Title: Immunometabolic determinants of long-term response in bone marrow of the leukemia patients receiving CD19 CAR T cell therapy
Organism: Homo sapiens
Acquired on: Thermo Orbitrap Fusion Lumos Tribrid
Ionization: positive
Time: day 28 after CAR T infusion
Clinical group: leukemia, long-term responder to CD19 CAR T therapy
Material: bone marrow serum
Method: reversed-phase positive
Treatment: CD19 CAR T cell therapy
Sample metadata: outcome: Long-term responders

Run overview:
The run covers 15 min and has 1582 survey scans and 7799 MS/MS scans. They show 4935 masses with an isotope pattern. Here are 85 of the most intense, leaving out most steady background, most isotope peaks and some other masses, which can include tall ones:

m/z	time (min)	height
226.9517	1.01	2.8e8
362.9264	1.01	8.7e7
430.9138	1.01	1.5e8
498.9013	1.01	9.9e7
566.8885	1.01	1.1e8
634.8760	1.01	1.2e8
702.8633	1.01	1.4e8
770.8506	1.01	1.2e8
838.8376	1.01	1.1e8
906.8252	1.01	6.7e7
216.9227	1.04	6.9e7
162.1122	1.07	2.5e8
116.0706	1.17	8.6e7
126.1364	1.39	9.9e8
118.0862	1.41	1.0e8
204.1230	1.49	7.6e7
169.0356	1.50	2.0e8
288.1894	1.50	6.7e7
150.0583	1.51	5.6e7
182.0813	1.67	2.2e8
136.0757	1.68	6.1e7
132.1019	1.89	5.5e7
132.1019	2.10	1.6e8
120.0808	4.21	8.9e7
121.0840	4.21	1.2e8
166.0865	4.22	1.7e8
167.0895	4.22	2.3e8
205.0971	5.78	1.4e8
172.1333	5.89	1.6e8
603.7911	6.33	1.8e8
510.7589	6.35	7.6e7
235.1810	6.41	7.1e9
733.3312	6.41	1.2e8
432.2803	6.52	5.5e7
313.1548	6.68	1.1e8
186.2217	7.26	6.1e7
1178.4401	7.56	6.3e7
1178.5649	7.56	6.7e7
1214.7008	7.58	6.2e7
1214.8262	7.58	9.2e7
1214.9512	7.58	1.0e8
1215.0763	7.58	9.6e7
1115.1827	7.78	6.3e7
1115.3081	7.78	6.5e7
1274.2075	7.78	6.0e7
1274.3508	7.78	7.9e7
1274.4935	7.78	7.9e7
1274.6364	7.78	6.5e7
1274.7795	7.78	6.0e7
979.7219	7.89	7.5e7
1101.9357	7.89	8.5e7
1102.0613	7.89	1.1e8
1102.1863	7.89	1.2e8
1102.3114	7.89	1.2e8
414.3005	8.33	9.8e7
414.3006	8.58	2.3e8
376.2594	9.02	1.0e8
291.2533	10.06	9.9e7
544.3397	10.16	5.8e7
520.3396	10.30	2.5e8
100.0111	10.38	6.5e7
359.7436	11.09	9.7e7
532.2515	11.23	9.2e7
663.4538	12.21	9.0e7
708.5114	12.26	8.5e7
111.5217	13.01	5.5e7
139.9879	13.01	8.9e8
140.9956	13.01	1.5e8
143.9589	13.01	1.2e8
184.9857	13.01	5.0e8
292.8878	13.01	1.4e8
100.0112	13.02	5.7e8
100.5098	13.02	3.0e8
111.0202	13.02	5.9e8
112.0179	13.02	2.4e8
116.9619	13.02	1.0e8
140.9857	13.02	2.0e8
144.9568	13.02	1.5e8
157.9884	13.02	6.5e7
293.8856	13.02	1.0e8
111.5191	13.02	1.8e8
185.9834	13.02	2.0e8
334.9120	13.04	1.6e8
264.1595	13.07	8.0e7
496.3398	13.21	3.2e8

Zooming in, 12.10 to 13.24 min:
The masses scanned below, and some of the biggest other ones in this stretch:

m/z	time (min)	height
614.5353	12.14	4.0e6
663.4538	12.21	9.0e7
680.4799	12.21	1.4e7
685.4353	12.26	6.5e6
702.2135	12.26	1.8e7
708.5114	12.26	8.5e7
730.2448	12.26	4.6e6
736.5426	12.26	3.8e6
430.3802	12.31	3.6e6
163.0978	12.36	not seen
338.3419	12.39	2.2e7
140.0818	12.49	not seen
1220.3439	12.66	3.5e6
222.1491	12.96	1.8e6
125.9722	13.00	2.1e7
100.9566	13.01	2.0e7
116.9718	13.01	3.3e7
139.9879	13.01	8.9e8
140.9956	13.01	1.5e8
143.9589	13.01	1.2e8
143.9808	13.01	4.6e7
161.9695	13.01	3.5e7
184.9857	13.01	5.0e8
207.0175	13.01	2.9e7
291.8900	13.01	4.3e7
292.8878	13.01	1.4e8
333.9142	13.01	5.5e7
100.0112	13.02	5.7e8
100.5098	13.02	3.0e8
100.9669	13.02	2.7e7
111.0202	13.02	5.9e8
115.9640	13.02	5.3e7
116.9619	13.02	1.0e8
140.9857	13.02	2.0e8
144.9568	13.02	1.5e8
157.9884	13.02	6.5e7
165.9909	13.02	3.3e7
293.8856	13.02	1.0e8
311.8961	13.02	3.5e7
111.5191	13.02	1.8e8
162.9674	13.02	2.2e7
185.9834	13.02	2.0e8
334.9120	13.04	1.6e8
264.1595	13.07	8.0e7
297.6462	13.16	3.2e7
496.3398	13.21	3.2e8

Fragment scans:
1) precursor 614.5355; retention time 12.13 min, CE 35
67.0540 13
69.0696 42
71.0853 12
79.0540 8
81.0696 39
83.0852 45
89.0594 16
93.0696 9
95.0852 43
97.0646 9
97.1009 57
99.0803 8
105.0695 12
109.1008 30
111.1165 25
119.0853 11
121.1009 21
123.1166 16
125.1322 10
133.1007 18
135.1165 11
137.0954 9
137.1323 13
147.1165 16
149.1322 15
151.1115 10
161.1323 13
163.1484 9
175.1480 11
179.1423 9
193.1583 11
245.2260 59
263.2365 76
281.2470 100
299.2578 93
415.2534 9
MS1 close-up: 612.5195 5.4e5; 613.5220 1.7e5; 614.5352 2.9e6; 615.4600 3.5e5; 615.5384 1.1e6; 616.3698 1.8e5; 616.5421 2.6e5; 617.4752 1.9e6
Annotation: Best ion formula, uncertain: C36H72NO6+. This ion alone may not settle the call.
Peak formulas, by exact mass:
- 67.0540 C5H7+
- 69.0696 C5H9+
- 71.0853 C5H11+
- 79.0540 C6H7+
- 81.0696 C6H9+
- 83.0852 C6H11+
- 93.0696 C7H9+
- 95.0852 C7H11+
- 97.0646 C6H9O+
- 97.1009 C7H13+
- 99.0803 C6H11O+
- 105.0695 C8H9+
- 109.1008 C8H13+
- 111.1165 C8H15+
- 119.0853 C9H11+
- 121.1009 C9H13+
- 123.1166 C9H15+
- 125.1322 C9H17+
- 133.1007 C10H13+
- 135.1165 C10H15+
- 137.0954 C9H13O+
- 137.1323 C10H17+
- 147.1165 C11H15+
- 149.1322 C11H17+
- 151.1115 C10H15O+
- 161.1323 C12H17+
- 163.1484 C12H19+
- 175.1480 C13H19+
- 179.1423 C12H19O+
- 193.1583 C13H21O+
- 245.2260 C18H29+
- 263.2365 C18H31O+
- 281.2470 C18H33O2+
- 299.2578 C18H35O3+

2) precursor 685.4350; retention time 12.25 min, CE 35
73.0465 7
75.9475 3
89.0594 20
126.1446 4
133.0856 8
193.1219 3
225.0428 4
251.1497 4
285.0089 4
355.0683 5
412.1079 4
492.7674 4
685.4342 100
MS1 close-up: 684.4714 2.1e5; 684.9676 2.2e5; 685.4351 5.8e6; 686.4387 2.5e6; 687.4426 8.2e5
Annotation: Likely siloxane background ion. This scan alone may not settle the call.

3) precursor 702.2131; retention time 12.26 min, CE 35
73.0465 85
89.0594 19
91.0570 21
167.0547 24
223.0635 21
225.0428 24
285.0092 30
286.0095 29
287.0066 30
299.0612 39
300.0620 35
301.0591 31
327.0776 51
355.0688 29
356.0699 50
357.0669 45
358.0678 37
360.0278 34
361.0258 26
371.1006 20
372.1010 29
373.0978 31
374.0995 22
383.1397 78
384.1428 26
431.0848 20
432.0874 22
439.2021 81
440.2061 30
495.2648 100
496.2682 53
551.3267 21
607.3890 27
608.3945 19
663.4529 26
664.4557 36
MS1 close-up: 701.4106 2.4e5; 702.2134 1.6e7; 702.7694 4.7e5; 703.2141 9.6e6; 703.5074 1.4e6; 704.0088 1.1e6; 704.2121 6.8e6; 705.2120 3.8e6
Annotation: Likely siloxane background ion. This scan alone may not settle the call.

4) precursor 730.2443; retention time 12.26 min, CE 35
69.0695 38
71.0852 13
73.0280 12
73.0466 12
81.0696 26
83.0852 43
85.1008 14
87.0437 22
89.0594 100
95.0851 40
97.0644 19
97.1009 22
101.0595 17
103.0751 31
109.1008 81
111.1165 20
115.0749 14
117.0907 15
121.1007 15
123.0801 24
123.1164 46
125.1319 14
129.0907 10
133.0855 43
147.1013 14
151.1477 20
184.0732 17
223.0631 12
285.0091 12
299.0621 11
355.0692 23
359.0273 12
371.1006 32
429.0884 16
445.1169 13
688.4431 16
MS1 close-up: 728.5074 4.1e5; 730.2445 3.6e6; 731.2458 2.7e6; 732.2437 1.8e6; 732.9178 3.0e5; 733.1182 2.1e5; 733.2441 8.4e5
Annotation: Small ions: 151.1477 C11H19+, 147.1013 C7H15O3+, 133.0855 C6H13O3+, 129.0907 C7H13O2+, 125.1319 C9H17+, 123.1164 C9H15+, 123.0801 C8H11O+, 121.1007 C9H13+, 117.0907 C6H13O2+, 115.0749 C6H11O2+, 111.1165 C8H15+, 109.1008 C8H13+, 103.0751 C5H11O2+, 101.0595 C5H9O2+, 97.1009 C7H13+, 97.0644 C6H9O+, 95.0851 C7H11+, 89.0594 C4H9O2+, 87.0437 C4H7O2+, 85.1008 C6H13+, 83.0852 C6H11+, 81.0696 C6H9+, 73.0280 C3H5O2+, 71.0852 C5H11+, 69.0695 C5H9+.

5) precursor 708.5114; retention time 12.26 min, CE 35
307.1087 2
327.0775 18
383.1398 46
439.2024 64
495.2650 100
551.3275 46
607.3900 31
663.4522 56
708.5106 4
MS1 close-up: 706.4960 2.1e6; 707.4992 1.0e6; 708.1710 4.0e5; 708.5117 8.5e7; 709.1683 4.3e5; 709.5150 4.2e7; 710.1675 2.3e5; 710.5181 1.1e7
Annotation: Neutral losses: C2H7N to 663.4522. Ranked ion formulas (unconfirmed): C44H71NO4P+, score 0.36.

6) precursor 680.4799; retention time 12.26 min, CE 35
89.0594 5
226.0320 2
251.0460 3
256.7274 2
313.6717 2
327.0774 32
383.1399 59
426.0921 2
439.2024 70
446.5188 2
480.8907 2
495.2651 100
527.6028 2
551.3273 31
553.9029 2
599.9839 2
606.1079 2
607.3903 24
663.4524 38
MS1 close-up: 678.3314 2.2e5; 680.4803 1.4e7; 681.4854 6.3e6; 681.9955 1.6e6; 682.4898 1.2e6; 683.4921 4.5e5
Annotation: [M+NH4]+ of C42H63O4P, probably Tris(2,4-di-tert-butylphenyl)phosphate, CC(C)(C)c1ccc(OP(=O)(Oc2ccc(C(C)(C)C)cc2C(C)(C)C)Oc2ccc(C(C)(C)C)cc2C(C)(C)C)c(C(C)(C)C)c1. Likely class: Organic phosphoric acids and derivatives.
Peak formulas, by exact mass:
- 327.0774 C18H16O4P+
- 383.1399 C22H24O4P+
- 439.2024 C26H32O4P+
- 495.2651 C30H40O4P+ (C12H27N lost)
- 551.3273 C34H48O4P+ (C8H19N lost)
- 607.3903 C38H56O4P+ (C4H11N lost)
- 663.4524 C42H64O4P+ (NH3 lost)
Structure candidates for C42H63O4P [M+NH4]+, most likely first:
- Tris(2,4-di-tert-butylphenyl)phosphate, CC(C)(C)c1ccc(OP(=O)(Oc2ccc(C(C)(C)C)cc2C(C)(C)C)Oc2ccc(C(C)(C)C)cc2C(C)(C)C)c(C(C)(C)C)c1: 0.73
- other: 0.27

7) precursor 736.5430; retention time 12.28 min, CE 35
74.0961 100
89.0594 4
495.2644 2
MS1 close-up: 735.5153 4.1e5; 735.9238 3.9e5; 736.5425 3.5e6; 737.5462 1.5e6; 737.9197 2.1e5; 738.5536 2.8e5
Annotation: Small ions: 74.0961 C4H12N+. Ranked ion formulas (unconfirmed): C46H75NO4P+, score 0.43.

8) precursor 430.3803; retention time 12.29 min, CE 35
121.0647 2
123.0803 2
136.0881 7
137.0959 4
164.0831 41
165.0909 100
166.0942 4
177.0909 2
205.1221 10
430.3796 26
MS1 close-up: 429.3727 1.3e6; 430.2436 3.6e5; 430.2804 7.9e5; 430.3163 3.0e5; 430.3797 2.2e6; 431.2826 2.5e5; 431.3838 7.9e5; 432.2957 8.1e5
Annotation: Small ions: 165.0909 C10H13O2+. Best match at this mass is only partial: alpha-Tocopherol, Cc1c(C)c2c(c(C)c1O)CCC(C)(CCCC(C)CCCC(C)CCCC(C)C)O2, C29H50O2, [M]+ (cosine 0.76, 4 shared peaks).

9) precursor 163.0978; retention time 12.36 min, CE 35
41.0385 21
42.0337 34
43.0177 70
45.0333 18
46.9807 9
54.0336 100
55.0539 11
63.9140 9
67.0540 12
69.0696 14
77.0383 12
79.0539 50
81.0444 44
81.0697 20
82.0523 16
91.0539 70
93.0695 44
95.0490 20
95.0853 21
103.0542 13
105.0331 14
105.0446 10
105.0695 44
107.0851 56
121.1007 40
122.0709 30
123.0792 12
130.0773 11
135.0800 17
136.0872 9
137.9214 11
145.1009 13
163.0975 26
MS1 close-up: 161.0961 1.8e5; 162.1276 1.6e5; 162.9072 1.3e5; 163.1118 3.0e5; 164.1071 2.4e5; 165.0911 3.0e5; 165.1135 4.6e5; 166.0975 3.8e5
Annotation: Ion formula C8H11N4+; adduct and structure open.
Peak formulas, by exact mass:
- 41.0385 C3H5+ (C5H6N4 lost)
- 42.0337 C2H4N+ (C6H7N3 lost)
- 54.0336 C3H4N+ (C5H7N3 lost)
- 55.0539 C4H7+ (C4H4N4 lost)
- 67.0540 C5H7+ (C3H4N4 lost)
- 69.0696 C5H9+ (C3H2N4 lost)
- 77.0383 C6H5+ (C2H6N4 lost)
- 79.0539 C6H7+ (C2H4N4 lost)
- 81.0444 C4H5N2+ (C4H6N2 lost)
- 81.0697 C6H9+ (C2H2N4 lost)
- 105.0446 C6H5N2+ (C2H6N2 lost)
- 122.0709 C6H8N3+ (C2H3N lost)
- 123.0792 C6H9N3+•
- 136.0872 C7H10N3+ (HCN lost)
- 163.0975 C8H11N4+ precursor

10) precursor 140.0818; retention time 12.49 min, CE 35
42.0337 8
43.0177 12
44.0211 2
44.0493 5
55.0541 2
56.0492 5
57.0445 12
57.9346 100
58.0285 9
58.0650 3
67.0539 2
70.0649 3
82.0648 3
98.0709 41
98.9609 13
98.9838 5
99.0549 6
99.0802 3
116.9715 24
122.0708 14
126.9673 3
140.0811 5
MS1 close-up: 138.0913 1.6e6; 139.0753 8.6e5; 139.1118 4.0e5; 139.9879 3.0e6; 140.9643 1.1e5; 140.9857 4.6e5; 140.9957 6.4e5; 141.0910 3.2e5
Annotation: Likely formula C6H9N3O ([M+H]+, ion C6H10N3O+). Some main peaks are unassigned, so the spectrum may be mixed.

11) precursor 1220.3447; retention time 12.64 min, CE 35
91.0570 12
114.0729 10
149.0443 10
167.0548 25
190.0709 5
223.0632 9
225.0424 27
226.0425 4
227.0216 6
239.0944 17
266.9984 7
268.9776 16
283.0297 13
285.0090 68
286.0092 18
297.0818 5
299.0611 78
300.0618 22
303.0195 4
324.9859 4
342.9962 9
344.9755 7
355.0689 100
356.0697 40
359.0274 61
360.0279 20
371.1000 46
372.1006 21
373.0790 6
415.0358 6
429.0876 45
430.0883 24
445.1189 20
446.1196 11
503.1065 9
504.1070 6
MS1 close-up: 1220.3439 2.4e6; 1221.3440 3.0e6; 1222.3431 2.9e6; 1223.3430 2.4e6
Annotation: Likely siloxane background ion.

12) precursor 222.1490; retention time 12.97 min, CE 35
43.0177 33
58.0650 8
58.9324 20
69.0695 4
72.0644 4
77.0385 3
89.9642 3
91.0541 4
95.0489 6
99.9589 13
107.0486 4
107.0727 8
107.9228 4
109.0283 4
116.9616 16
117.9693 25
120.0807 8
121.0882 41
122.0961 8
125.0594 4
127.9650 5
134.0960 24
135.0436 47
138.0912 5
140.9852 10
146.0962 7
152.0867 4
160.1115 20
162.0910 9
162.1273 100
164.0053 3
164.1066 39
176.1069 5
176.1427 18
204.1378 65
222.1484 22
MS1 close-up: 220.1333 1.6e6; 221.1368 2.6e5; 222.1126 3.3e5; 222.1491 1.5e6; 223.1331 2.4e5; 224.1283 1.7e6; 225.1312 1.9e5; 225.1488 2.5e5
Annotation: Ion formula C13H20NO2+; adduct and structure open.
Peak formulas, by exact mass:
- 43.0177 C2H3O+ (C11H17NO lost)
- 58.0650 C3H8N+ (C10H12O2 lost)
- 69.0695 C5H9+ (C8H11NO2 lost)
- 91.0541 C7H7+ (C6H13NO2 lost)
- 95.0489 C6H7O+ (C7H13NO lost)
- 107.0486 C7H7O+ (C6H13NO lost)
- 120.0807 C8H10N+ (C5H10O2 lost)
- 121.0882 C8H11N+•
- 122.0961 C8H12N+ (C5H8O2 lost)
- 134.0960 C9H12N+ (C4H8O2 lost)
- 135.0436 C8H7O2+ (C5H13N lost)
- 138.0912 C8H12NO+ (C5H8O lost)
- 146.0962 C10H12N+ (C3H8O2 lost)
- 160.1115 C11H14N+ (C2H6O2 lost)
- 162.0910 C10H12NO+ (C3H8O lost)
- 162.1273 C11H16N+ (C2H4O2 lost)
- 164.1066 C10H14NO+ (C3H6O lost)
- 176.1069 C11H14NO+ (C2H6O lost)
- 176.1427 C12H18N+ (CH2O2 lost)
- 204.1378 C13H18NO+ (H2O lost)
- 222.1484 C13H20NO2+ precursor

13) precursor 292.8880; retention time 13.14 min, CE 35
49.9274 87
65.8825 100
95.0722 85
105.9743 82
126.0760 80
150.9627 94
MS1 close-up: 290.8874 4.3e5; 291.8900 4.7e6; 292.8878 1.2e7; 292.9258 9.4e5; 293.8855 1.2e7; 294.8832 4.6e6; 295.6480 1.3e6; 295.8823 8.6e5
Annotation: Likely inorganic or metal-containing ion.

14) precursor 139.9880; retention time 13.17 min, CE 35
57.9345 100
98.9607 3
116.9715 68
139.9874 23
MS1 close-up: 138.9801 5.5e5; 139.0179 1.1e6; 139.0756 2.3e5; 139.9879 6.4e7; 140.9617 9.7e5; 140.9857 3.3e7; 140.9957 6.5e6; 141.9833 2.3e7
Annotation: Likely inorganic or metal-containing ion.

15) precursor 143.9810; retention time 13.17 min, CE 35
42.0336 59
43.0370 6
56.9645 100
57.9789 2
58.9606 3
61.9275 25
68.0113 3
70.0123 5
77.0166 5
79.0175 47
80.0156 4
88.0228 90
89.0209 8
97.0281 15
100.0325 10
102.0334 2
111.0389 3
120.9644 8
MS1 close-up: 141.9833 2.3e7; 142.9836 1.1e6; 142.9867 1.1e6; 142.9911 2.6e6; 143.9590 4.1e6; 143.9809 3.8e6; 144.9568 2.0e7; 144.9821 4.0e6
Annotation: Likely inorganic or metal-containing ion. This scan alone may not settle the call. The spectrum may be mixed.

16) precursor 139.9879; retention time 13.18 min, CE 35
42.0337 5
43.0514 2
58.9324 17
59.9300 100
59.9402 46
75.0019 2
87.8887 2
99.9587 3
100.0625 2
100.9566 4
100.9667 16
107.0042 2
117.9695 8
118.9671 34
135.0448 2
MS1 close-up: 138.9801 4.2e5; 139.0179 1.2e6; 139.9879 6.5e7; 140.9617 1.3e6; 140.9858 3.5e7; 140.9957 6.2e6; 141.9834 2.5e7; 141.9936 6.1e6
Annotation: Likely inorganic or metal-containing ion.

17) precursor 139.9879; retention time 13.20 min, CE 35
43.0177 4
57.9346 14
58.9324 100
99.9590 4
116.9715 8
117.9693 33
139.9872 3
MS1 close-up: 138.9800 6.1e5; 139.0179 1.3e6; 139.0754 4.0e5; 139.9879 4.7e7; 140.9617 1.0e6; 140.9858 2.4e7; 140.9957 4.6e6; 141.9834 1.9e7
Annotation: Likely inorganic or metal-containing ion.

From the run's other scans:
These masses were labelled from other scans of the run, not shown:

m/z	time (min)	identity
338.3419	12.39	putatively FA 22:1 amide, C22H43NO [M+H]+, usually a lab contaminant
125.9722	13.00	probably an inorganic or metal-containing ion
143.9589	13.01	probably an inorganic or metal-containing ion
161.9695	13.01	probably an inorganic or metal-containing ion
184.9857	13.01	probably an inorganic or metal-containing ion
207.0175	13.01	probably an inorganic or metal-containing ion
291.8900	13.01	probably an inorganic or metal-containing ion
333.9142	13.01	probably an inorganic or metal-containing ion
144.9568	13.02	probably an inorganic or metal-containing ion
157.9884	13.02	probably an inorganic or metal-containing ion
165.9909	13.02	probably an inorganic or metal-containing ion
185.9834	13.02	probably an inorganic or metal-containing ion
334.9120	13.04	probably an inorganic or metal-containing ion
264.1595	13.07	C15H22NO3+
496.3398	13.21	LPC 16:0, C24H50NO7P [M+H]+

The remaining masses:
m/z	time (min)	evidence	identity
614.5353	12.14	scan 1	tentatively C36H72NO6+
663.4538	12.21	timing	probably [M+H]+ of the molecule that gives 680.4799 (likely Tris(2,4-di-tert-butylphenyl)phosphate), usually a lab contaminant
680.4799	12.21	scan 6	likely Tris(2,4-di-tert-butylphenyl)phosphate, C42H63O4P [M+NH4]+, usually a lab contaminant
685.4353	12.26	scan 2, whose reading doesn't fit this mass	unknown
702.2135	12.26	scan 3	probably a siloxane background ion
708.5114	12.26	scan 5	unknown
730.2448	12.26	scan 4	unknown
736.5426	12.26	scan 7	unknown
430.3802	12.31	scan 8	unknown
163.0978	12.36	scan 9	C8H11N4+ (not in the survey scan, so doubtful)
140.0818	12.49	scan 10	probably C6H9N3O [M+H]+ (the spectrum may be mixed) (not in the survey scan, so doubtful)
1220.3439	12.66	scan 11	probably a siloxane background ion
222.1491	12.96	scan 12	C13H20NO2+
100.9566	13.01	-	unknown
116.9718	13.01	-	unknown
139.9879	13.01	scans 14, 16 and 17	probably an inorganic or metal-containing ion
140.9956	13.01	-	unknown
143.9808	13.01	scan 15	probably an inorganic or metal-containing ion
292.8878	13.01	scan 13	probably an inorganic or metal-containing ion
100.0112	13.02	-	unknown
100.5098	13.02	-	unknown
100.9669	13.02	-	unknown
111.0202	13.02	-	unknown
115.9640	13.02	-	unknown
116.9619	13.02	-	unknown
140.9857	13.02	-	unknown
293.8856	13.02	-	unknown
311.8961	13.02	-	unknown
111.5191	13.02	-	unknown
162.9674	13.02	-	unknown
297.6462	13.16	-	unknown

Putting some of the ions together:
- At 12.21 min, 2 masses probably come from one molecule, likely Tris(2,4-di-tert-butylphenyl)phosphate (C42H63O4P), usually a lab contaminant: 680.4799 [M+NH4]+ and 663.4538 [M+H]+.